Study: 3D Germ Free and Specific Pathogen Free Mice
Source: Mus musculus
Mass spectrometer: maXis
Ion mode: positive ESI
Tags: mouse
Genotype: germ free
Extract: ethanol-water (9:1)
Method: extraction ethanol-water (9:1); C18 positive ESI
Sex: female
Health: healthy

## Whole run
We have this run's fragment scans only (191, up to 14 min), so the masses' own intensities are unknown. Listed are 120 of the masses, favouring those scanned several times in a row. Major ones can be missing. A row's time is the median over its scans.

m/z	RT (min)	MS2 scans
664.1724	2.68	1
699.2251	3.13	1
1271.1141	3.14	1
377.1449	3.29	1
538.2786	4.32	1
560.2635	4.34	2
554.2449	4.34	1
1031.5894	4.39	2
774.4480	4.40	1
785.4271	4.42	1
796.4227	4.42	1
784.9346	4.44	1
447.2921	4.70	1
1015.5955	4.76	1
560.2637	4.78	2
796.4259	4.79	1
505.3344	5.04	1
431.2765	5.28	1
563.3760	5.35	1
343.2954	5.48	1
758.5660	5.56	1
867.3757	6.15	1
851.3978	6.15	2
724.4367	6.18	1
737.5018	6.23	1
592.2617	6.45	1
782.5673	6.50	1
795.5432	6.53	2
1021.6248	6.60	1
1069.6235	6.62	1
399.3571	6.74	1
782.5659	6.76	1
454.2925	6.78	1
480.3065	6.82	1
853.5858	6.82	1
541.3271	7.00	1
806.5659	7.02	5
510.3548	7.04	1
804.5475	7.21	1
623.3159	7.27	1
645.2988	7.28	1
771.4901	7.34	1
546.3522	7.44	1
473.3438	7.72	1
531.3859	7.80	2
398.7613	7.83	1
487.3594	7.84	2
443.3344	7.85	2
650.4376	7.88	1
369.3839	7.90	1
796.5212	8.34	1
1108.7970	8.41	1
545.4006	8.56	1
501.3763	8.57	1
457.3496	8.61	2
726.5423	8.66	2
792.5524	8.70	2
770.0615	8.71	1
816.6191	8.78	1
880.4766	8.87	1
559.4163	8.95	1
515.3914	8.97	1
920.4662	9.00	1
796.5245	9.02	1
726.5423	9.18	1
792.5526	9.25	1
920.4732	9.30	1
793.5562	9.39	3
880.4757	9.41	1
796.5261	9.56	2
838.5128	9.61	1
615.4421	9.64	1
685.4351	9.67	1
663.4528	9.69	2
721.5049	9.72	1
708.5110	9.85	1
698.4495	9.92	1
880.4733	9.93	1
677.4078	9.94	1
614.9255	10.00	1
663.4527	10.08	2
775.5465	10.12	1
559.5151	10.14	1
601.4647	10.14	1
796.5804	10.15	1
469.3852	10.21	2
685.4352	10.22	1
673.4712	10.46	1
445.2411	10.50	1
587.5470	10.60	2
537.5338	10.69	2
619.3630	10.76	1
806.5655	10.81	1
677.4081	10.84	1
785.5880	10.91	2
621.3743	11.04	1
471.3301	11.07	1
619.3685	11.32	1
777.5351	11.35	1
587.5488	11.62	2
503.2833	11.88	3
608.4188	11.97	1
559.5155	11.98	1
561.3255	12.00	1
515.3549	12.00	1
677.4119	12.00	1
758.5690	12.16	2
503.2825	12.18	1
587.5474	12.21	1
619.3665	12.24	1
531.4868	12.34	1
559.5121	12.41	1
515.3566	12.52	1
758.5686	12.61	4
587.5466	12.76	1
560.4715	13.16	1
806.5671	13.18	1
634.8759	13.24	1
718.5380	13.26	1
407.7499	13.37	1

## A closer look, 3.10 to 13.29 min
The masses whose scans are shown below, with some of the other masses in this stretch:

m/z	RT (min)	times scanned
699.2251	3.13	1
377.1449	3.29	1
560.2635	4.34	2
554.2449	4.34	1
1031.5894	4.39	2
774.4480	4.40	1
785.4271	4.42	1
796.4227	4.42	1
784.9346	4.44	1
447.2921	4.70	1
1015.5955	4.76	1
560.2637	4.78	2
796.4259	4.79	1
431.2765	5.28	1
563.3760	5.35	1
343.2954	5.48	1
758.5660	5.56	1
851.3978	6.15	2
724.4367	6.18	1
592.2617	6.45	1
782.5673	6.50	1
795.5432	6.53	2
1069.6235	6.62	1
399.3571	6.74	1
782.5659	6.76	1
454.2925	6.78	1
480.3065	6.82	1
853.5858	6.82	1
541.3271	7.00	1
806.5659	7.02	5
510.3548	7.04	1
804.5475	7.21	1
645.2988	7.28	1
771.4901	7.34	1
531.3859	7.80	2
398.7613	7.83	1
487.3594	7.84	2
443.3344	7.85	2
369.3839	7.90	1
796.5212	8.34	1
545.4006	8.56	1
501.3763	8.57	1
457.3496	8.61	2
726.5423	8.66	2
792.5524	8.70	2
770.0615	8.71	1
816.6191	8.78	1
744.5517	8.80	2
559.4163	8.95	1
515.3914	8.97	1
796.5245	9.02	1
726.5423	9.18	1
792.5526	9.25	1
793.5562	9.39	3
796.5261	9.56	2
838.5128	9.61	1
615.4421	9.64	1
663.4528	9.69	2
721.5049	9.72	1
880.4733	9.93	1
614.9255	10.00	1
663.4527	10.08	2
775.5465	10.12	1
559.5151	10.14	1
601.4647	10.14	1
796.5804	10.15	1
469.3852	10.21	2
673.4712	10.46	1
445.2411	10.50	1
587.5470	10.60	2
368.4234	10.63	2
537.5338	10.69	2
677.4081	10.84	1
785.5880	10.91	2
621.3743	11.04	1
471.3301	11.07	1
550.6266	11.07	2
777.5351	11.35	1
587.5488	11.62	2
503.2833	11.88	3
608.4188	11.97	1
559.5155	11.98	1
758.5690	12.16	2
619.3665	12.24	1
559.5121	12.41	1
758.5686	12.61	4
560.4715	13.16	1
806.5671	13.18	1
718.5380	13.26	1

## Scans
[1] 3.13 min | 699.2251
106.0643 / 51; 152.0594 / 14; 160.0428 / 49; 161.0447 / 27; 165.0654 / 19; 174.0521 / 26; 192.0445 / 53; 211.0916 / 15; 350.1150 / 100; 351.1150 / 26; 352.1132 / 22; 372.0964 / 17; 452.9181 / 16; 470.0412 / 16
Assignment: Ion formula C32H39N6O8S2+; adduct and structure open.

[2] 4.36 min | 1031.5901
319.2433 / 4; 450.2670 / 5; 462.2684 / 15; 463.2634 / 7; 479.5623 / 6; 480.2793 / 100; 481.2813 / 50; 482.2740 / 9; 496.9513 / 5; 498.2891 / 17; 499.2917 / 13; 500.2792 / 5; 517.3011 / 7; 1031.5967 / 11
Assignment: Ion formula C52H91N2O14S2+; adduct and structure open. Likely class: Steroids and steroid derivatives.

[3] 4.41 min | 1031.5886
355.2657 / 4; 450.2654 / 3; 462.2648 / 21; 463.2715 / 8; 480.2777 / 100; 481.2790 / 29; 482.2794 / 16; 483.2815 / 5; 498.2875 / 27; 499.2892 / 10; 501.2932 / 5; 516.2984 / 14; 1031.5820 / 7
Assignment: Ion formula C52H91N2O14S2+; adduct and structure open. Likely class: Steroids and steroid derivatives.

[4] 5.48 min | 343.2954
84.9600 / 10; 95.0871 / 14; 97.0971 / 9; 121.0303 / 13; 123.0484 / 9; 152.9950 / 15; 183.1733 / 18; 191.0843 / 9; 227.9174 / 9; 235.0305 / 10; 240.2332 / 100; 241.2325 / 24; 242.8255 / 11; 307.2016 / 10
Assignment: Ion formula C19H39N2O3+; adduct and structure open. Likely class: Carboxylic acids and derivatives.

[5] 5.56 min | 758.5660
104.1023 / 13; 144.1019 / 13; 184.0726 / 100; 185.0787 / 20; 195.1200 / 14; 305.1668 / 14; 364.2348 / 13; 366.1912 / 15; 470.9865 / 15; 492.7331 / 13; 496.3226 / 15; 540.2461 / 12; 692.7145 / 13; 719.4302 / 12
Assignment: [M+H]+ of PC 34:2, C42H80NO8P (rule-based lipid annotation). Sum composition; the individual chains are not resolved.

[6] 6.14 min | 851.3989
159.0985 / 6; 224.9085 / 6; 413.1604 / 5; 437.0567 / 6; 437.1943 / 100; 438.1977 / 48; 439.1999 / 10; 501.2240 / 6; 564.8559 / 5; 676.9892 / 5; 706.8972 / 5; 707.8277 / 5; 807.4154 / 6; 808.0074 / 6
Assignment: Tentative composition C48H60NaO12+. A better scan would help confirm this.

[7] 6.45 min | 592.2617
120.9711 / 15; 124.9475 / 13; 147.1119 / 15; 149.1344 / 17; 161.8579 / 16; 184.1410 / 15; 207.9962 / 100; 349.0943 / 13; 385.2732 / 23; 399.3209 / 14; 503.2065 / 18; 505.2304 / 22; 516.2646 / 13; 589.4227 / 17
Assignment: Tentative composition C28H44NNaO9P+. A better scan would help confirm this.

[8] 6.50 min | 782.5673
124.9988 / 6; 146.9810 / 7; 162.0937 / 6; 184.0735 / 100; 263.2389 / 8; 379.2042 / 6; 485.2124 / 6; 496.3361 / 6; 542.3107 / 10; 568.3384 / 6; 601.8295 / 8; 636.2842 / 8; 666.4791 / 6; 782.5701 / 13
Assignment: Fragments: 568.3384 C30H51NO7P+, 184.0735 C5H15NO4P+. Ion C44H81NO8P+, likely [M+H]+ of C44H80NO8P; structure open. Likely class: Glycerophospholipids.

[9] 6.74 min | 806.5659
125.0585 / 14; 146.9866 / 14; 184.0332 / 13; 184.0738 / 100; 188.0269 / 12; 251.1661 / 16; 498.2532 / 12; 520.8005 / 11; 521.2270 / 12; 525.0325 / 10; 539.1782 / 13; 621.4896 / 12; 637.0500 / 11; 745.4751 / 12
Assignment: Likely the lipid PC 38:6 (C46H80NO8P, [M+H]+).

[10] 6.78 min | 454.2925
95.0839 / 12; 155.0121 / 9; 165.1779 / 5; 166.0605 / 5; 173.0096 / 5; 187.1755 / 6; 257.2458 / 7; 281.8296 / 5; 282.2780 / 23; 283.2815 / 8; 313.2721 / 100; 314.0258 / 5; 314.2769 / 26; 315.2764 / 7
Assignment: [M+H]+ of LPE 16:0, C21H44NO7P (rule-based lipid annotation).

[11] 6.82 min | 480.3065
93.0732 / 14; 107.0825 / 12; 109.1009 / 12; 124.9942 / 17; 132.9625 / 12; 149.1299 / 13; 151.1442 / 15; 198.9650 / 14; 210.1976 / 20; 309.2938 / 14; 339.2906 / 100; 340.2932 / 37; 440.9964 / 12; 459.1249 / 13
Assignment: Assigned product ions: 339.2906 C21H39O3+, 109.1009 C8H13+. Level 3: LPE 18:1 | C23H46NO7P | [M+H]+.

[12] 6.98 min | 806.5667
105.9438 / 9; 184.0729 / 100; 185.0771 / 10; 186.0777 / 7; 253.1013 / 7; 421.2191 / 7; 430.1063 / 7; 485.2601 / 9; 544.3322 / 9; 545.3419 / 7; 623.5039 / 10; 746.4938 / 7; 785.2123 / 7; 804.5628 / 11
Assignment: Assigned ions: 545.3419 C32H50O5P+, 253.1013 C20H13+, 184.0729 C5H15NO4P+. Likely the lipid PC 38:6 (C46H80NO8P, [M+H]+).

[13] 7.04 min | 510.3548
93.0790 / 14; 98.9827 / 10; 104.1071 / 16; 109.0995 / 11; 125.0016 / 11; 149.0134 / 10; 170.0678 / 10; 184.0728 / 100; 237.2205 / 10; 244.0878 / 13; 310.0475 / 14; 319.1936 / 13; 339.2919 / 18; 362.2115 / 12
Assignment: Assigned product ions: 237.2205 C16H29O+, 184.0728 C5H15NO4P+, 104.1071 C5H14NO+. LPC 17:0, C25H52NO7P, [M+H]+; lysophosphatidylcholine by its class-specific fragments.

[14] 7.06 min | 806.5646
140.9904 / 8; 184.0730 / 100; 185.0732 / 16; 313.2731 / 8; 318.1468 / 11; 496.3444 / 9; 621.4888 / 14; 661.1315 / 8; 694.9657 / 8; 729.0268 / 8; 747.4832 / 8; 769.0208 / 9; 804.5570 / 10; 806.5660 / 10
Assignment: phosphatidylcholine; PC 38:6; C46H80NO8P; [M+H]+.

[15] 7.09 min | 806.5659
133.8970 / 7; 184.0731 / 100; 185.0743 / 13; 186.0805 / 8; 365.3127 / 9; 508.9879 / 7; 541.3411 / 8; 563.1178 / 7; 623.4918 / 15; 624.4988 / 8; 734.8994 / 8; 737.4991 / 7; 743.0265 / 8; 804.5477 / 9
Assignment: Lipid: PC 38:6 (C46H80NO8P, [M+H]+).

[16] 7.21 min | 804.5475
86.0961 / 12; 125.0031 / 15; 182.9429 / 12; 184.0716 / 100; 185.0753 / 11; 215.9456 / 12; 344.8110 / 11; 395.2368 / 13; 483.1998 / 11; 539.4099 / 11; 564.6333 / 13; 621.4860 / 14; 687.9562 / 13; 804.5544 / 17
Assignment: Tentative composition C44H80NNaO8P+. This ion alone may not settle the call.

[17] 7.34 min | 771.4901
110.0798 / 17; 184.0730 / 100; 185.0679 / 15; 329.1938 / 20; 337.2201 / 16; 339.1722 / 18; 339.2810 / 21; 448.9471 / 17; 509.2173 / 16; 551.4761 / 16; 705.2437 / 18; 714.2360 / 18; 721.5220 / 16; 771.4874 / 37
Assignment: Tentatively the lipid PS 34:5 (C40H68NO10P, [M+NH4]+).

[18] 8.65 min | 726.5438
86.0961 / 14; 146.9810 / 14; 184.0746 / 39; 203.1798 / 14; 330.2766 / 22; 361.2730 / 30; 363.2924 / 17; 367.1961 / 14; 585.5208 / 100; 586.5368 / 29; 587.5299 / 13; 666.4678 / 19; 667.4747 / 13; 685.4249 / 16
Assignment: Tentative composition C41H77NO7P+. A better scan would help confirm this.

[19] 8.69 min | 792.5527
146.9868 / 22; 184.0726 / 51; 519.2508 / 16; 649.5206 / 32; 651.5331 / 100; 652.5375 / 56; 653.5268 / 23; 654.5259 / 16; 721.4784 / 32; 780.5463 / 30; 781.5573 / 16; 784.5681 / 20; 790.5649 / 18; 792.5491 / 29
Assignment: Losses from the precursor: C2H8NO4P to 651.5331. Tentative composition C45H79NO8P+.

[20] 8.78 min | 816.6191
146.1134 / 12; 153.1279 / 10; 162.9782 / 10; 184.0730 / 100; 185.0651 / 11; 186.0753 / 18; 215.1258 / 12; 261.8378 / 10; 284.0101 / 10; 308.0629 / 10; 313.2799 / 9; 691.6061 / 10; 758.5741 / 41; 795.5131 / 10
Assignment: Tentative composition C47H88NNaO6P+. This ion alone may not settle the call.

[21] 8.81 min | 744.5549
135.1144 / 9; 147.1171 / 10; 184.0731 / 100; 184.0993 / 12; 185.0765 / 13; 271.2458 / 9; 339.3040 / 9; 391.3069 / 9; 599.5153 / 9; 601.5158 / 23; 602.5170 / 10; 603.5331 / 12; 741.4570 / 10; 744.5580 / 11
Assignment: Tentative composition C41H79NO8P+. Likely class: Glycerophospholipids.

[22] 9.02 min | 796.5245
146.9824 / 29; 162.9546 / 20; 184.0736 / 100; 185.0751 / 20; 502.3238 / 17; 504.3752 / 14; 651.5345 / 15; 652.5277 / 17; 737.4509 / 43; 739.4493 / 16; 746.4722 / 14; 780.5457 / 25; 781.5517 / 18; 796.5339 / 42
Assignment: Losses from the precursor: C3H9N to 737.4509. Tentative composition C42H80KNO8P+. This ion alone may not settle the call.

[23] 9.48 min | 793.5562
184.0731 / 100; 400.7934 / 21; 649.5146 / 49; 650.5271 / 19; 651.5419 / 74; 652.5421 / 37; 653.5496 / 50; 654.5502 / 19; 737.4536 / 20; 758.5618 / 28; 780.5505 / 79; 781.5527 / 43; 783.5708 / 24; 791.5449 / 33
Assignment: Tentative composition C45H79NO8P+. The selected precursor is its M+1 isotope peak.

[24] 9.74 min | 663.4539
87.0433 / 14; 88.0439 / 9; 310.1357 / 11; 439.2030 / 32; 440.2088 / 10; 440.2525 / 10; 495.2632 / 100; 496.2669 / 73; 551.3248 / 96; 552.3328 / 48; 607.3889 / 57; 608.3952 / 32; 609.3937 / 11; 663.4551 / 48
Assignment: [M+H]+ of C42H63O4P, probably Tris(2,4-di-tert-butylphenyl)phosphate, CC(C)(C)c1ccc(OP(=O)(Oc2ccc(C(C)(C)C)cc2C(C)(C)C)Oc2ccc(C(C)(C)C)cc2C(C)(C)C)c(C(C)(C)C)c1.

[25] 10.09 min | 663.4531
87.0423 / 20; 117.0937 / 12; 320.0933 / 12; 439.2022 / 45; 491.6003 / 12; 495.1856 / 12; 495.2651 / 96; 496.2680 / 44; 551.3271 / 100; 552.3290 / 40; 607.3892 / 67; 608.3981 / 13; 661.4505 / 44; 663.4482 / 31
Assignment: Losses from the precursor: C4H8 to 607.3892. Likely Tris(2,4-di-tert-butylphenyl)phosphate, CC(C)(C)c1ccc(OP(=O)(Oc2ccc(C(C)(C)C)cc2C(C)(C)C)Oc2ccc(C(C)(C)C)cc2C(C)(C)C)c(C(C)(C)C)c1 or a close isomer (C42H63O4P, [M+H]+). Likely class: Organic phosphoric acids and derivatives.
Possible structures for C42H63O4P [M+H]+ (probability):
- Tris(2,4-di-tert-butylphenyl)phosphate, CC(C)(C)c1ccc(OP(=O)(Oc2ccc(C(C)(C)C)cc2C(C)(C)C)Oc2ccc(C(C)(C)C)cc2C(C)(C)C)c(C(C)(C)C)c1 (21%)
- tris(2,6-ditert-butylphenyl) phosphate, CC(C)(C)c1cccc(C(C)(C)C)c1OP(=O)(Oc1c(C(C)(C)C)cccc1C(C)(C)C)Oc1c(C(C)(C)C)cccc1C(C)(C)C (3%)
- none of these (76%)

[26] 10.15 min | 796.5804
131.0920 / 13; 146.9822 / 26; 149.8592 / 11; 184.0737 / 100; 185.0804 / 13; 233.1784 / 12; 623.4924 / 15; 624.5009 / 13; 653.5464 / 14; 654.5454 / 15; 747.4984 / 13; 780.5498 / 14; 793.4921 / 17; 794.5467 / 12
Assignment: Tentative composition C45H83NO8P+.

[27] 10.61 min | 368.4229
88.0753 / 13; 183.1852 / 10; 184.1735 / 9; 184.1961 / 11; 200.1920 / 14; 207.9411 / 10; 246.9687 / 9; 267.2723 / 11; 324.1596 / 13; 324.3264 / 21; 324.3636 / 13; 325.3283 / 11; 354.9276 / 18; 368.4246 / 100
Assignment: Tentative composition C25H54N+. A better scan would help confirm this. Much of the strong signal is not assigned to this ion.

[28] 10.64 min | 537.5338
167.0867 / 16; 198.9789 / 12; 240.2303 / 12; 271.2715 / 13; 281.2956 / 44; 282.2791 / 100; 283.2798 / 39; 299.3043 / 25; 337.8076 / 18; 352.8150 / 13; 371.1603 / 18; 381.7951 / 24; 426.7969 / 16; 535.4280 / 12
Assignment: Tentative composition C34H69N2O2+. Much of the strong signal is not assigned to this ion.

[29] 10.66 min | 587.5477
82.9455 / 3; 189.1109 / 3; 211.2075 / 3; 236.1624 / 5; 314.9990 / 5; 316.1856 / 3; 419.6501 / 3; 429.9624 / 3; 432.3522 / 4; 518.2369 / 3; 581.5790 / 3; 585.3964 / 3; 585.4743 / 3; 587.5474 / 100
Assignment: Tentative composition C36H72N2NaO2+. This ion alone may not settle the call.

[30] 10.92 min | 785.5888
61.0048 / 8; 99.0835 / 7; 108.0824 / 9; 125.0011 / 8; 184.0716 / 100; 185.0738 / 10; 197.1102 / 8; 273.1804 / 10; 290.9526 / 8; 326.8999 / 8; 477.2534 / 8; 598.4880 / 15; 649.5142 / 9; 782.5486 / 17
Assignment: Formula: undetermined. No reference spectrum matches.

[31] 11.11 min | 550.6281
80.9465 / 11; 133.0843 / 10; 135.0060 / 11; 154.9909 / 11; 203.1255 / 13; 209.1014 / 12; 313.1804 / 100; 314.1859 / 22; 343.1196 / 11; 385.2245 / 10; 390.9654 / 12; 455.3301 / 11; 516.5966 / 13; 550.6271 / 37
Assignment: Tentative composition C38H80N+. Much of the strong signal is not assigned to this ion.

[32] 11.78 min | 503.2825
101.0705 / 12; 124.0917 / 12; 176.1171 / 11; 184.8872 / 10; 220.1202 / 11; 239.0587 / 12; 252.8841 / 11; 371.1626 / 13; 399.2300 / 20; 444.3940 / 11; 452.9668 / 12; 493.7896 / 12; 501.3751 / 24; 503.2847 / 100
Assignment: Small ions: 101.0705 C4H9N2O+. Formula: undetermined. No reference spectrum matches.

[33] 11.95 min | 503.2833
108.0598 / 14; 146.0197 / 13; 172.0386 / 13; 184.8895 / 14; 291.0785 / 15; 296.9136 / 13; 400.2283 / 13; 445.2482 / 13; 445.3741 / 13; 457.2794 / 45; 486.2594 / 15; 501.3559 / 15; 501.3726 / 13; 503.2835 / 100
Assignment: Losses from the precursor: NH3 to 486.2594, CH2O2 to 457.2794. Formula: undetermined. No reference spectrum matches.

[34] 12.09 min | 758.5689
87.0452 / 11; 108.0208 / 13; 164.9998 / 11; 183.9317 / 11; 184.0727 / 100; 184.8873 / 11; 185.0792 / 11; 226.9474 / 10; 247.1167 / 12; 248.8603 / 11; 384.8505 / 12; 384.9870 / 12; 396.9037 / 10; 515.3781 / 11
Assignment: PC 34:2, C42H80NO8P, [M+H]+; phosphatidylcholine by its class-specific fragments.

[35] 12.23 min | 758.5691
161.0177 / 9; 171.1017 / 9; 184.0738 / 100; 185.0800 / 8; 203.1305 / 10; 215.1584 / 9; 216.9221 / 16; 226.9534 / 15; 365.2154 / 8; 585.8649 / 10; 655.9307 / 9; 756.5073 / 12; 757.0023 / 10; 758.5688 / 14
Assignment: Assigned ions: 184.0738 C5H15NO4P+, 171.1017 C9H15O3+. phosphatidylcholine; PC 34:2; C42H80NO8P; [M+H]+.

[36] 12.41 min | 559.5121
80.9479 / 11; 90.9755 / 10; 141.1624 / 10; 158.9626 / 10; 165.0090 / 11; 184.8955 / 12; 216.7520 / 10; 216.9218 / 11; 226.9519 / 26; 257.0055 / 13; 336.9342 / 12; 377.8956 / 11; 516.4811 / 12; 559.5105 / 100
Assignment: Likely inorganic or metal-containing ion.

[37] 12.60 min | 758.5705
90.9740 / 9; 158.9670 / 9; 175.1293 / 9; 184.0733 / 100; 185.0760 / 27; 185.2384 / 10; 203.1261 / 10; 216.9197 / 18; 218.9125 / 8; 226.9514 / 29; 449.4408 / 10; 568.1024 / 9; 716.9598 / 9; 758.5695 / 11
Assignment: Level 3: PC 34:2 | C42H80NO8P | [M+H]+.

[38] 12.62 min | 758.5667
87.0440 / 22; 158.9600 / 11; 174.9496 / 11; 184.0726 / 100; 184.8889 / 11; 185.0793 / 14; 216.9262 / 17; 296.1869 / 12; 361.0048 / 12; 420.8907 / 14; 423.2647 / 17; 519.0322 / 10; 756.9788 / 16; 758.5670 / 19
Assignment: Assigned ions: 296.1869 C16H26NO4+, 184.0726 C5H15NO4P+, 87.0440 C4H7O2+. [M+H]+ of PC 34:2, C42H80NO8P (rule-based lipid annotation).

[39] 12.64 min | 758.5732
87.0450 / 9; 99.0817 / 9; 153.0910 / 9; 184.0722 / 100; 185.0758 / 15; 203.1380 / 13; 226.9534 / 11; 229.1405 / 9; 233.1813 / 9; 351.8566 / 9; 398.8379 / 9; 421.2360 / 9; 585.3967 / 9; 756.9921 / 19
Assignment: Ion C42H81NO8P+, likely [M+H]+ of C42H80NO8P; structure open. Likely class: Glycerophospholipids. A better scan would help confirm this.

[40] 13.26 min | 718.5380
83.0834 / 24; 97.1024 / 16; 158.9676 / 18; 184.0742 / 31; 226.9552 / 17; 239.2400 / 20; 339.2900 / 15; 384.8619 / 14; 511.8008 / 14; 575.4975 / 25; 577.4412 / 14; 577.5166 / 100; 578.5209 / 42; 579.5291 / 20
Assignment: Losses from the precursor: C2H8NO4P to 577.5166. Ion formula C39H77NO8P+; adduct and structure open.

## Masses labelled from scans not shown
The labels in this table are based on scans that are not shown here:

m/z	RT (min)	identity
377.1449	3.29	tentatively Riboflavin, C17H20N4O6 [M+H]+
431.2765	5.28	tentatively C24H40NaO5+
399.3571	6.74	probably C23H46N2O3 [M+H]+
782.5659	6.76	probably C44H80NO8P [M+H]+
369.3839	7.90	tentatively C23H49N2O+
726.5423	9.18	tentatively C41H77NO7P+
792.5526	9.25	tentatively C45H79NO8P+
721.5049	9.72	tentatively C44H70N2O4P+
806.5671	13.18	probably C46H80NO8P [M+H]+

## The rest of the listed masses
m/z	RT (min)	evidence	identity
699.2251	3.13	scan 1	C32H39N6O8S2+
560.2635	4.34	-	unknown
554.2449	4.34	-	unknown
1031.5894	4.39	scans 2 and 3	C52H91N2O14S2+
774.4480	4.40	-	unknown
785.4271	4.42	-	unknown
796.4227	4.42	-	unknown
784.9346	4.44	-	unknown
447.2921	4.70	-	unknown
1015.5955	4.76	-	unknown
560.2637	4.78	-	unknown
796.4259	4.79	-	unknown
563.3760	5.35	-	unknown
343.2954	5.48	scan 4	C19H39N2O3+
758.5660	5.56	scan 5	PC 34:2, C42H80NO8P [M+H]+
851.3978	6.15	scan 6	tentatively C48H60NaO12+
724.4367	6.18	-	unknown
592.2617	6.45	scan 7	tentatively C28H44NNaO9P+
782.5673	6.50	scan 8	probably C44H80NO8P [M+H]+
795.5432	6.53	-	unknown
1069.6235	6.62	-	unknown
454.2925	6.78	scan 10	LPE 16:0, C21H44NO7P [M+H]+
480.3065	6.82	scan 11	LPE 18:1, C23H46NO7P [M+H]+
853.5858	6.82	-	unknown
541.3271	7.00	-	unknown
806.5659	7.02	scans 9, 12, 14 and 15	likely PC 38:6, C46H80NO8P [M+H]+
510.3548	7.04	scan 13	LPC 17:0, C25H52NO7P [M+H]+
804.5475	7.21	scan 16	tentatively C44H80NNaO8P+
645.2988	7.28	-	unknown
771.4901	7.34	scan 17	tentatively PS 34:5, C40H68NO10P [M+NH4]+
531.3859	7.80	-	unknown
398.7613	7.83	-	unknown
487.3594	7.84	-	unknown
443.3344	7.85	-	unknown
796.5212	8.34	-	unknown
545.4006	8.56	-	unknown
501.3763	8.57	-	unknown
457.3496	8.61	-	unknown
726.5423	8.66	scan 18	tentatively C41H77NO7P+
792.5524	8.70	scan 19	tentatively C45H79NO8P+
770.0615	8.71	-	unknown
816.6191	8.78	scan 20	tentatively C47H88NNaO6P+
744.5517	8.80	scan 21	tentatively C41H79NO8P+
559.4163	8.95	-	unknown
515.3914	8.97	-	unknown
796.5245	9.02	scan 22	tentatively C42H80KNO8P+
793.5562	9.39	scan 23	perhaps an isotope peak of C45H79NO8P+
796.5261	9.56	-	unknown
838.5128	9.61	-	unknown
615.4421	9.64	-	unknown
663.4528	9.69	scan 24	likely Tris(2,4-di-tert-butylphenyl)phosphate, C42H63O4P [M+H]+, usually a lab contaminant
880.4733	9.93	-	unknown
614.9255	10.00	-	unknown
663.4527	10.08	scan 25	likely Tris(2,4-di-tert-butylphenyl)phosphate or an isomer, C42H63O4P [M+H]+, usually a lab contaminant
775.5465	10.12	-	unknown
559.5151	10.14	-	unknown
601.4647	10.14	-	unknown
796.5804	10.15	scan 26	tentatively C45H83NO8P+
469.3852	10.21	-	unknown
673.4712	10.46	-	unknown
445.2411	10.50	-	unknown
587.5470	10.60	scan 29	tentatively C36H72N2NaO2+
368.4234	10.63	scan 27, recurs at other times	tentatively C25H54N+ (the spectrum may be mixed) (perhaps background, or a peak's tail)
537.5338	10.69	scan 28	tentatively C34H69N2O2+ (the spectrum may be mixed)
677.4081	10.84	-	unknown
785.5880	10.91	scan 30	unknown
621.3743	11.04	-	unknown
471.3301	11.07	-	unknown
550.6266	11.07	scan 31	tentatively C38H80N+ (the spectrum may be mixed)
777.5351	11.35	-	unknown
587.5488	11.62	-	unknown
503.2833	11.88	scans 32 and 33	unknown
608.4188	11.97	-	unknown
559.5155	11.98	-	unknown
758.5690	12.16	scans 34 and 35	PC 34:2, C42H80NO8P [M+H]+
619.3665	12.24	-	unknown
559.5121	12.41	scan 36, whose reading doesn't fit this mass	unknown
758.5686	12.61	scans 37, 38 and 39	PC 34:2, C42H80NO8P [M+H]+
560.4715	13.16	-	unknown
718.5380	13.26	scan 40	probably C39H77NO8P+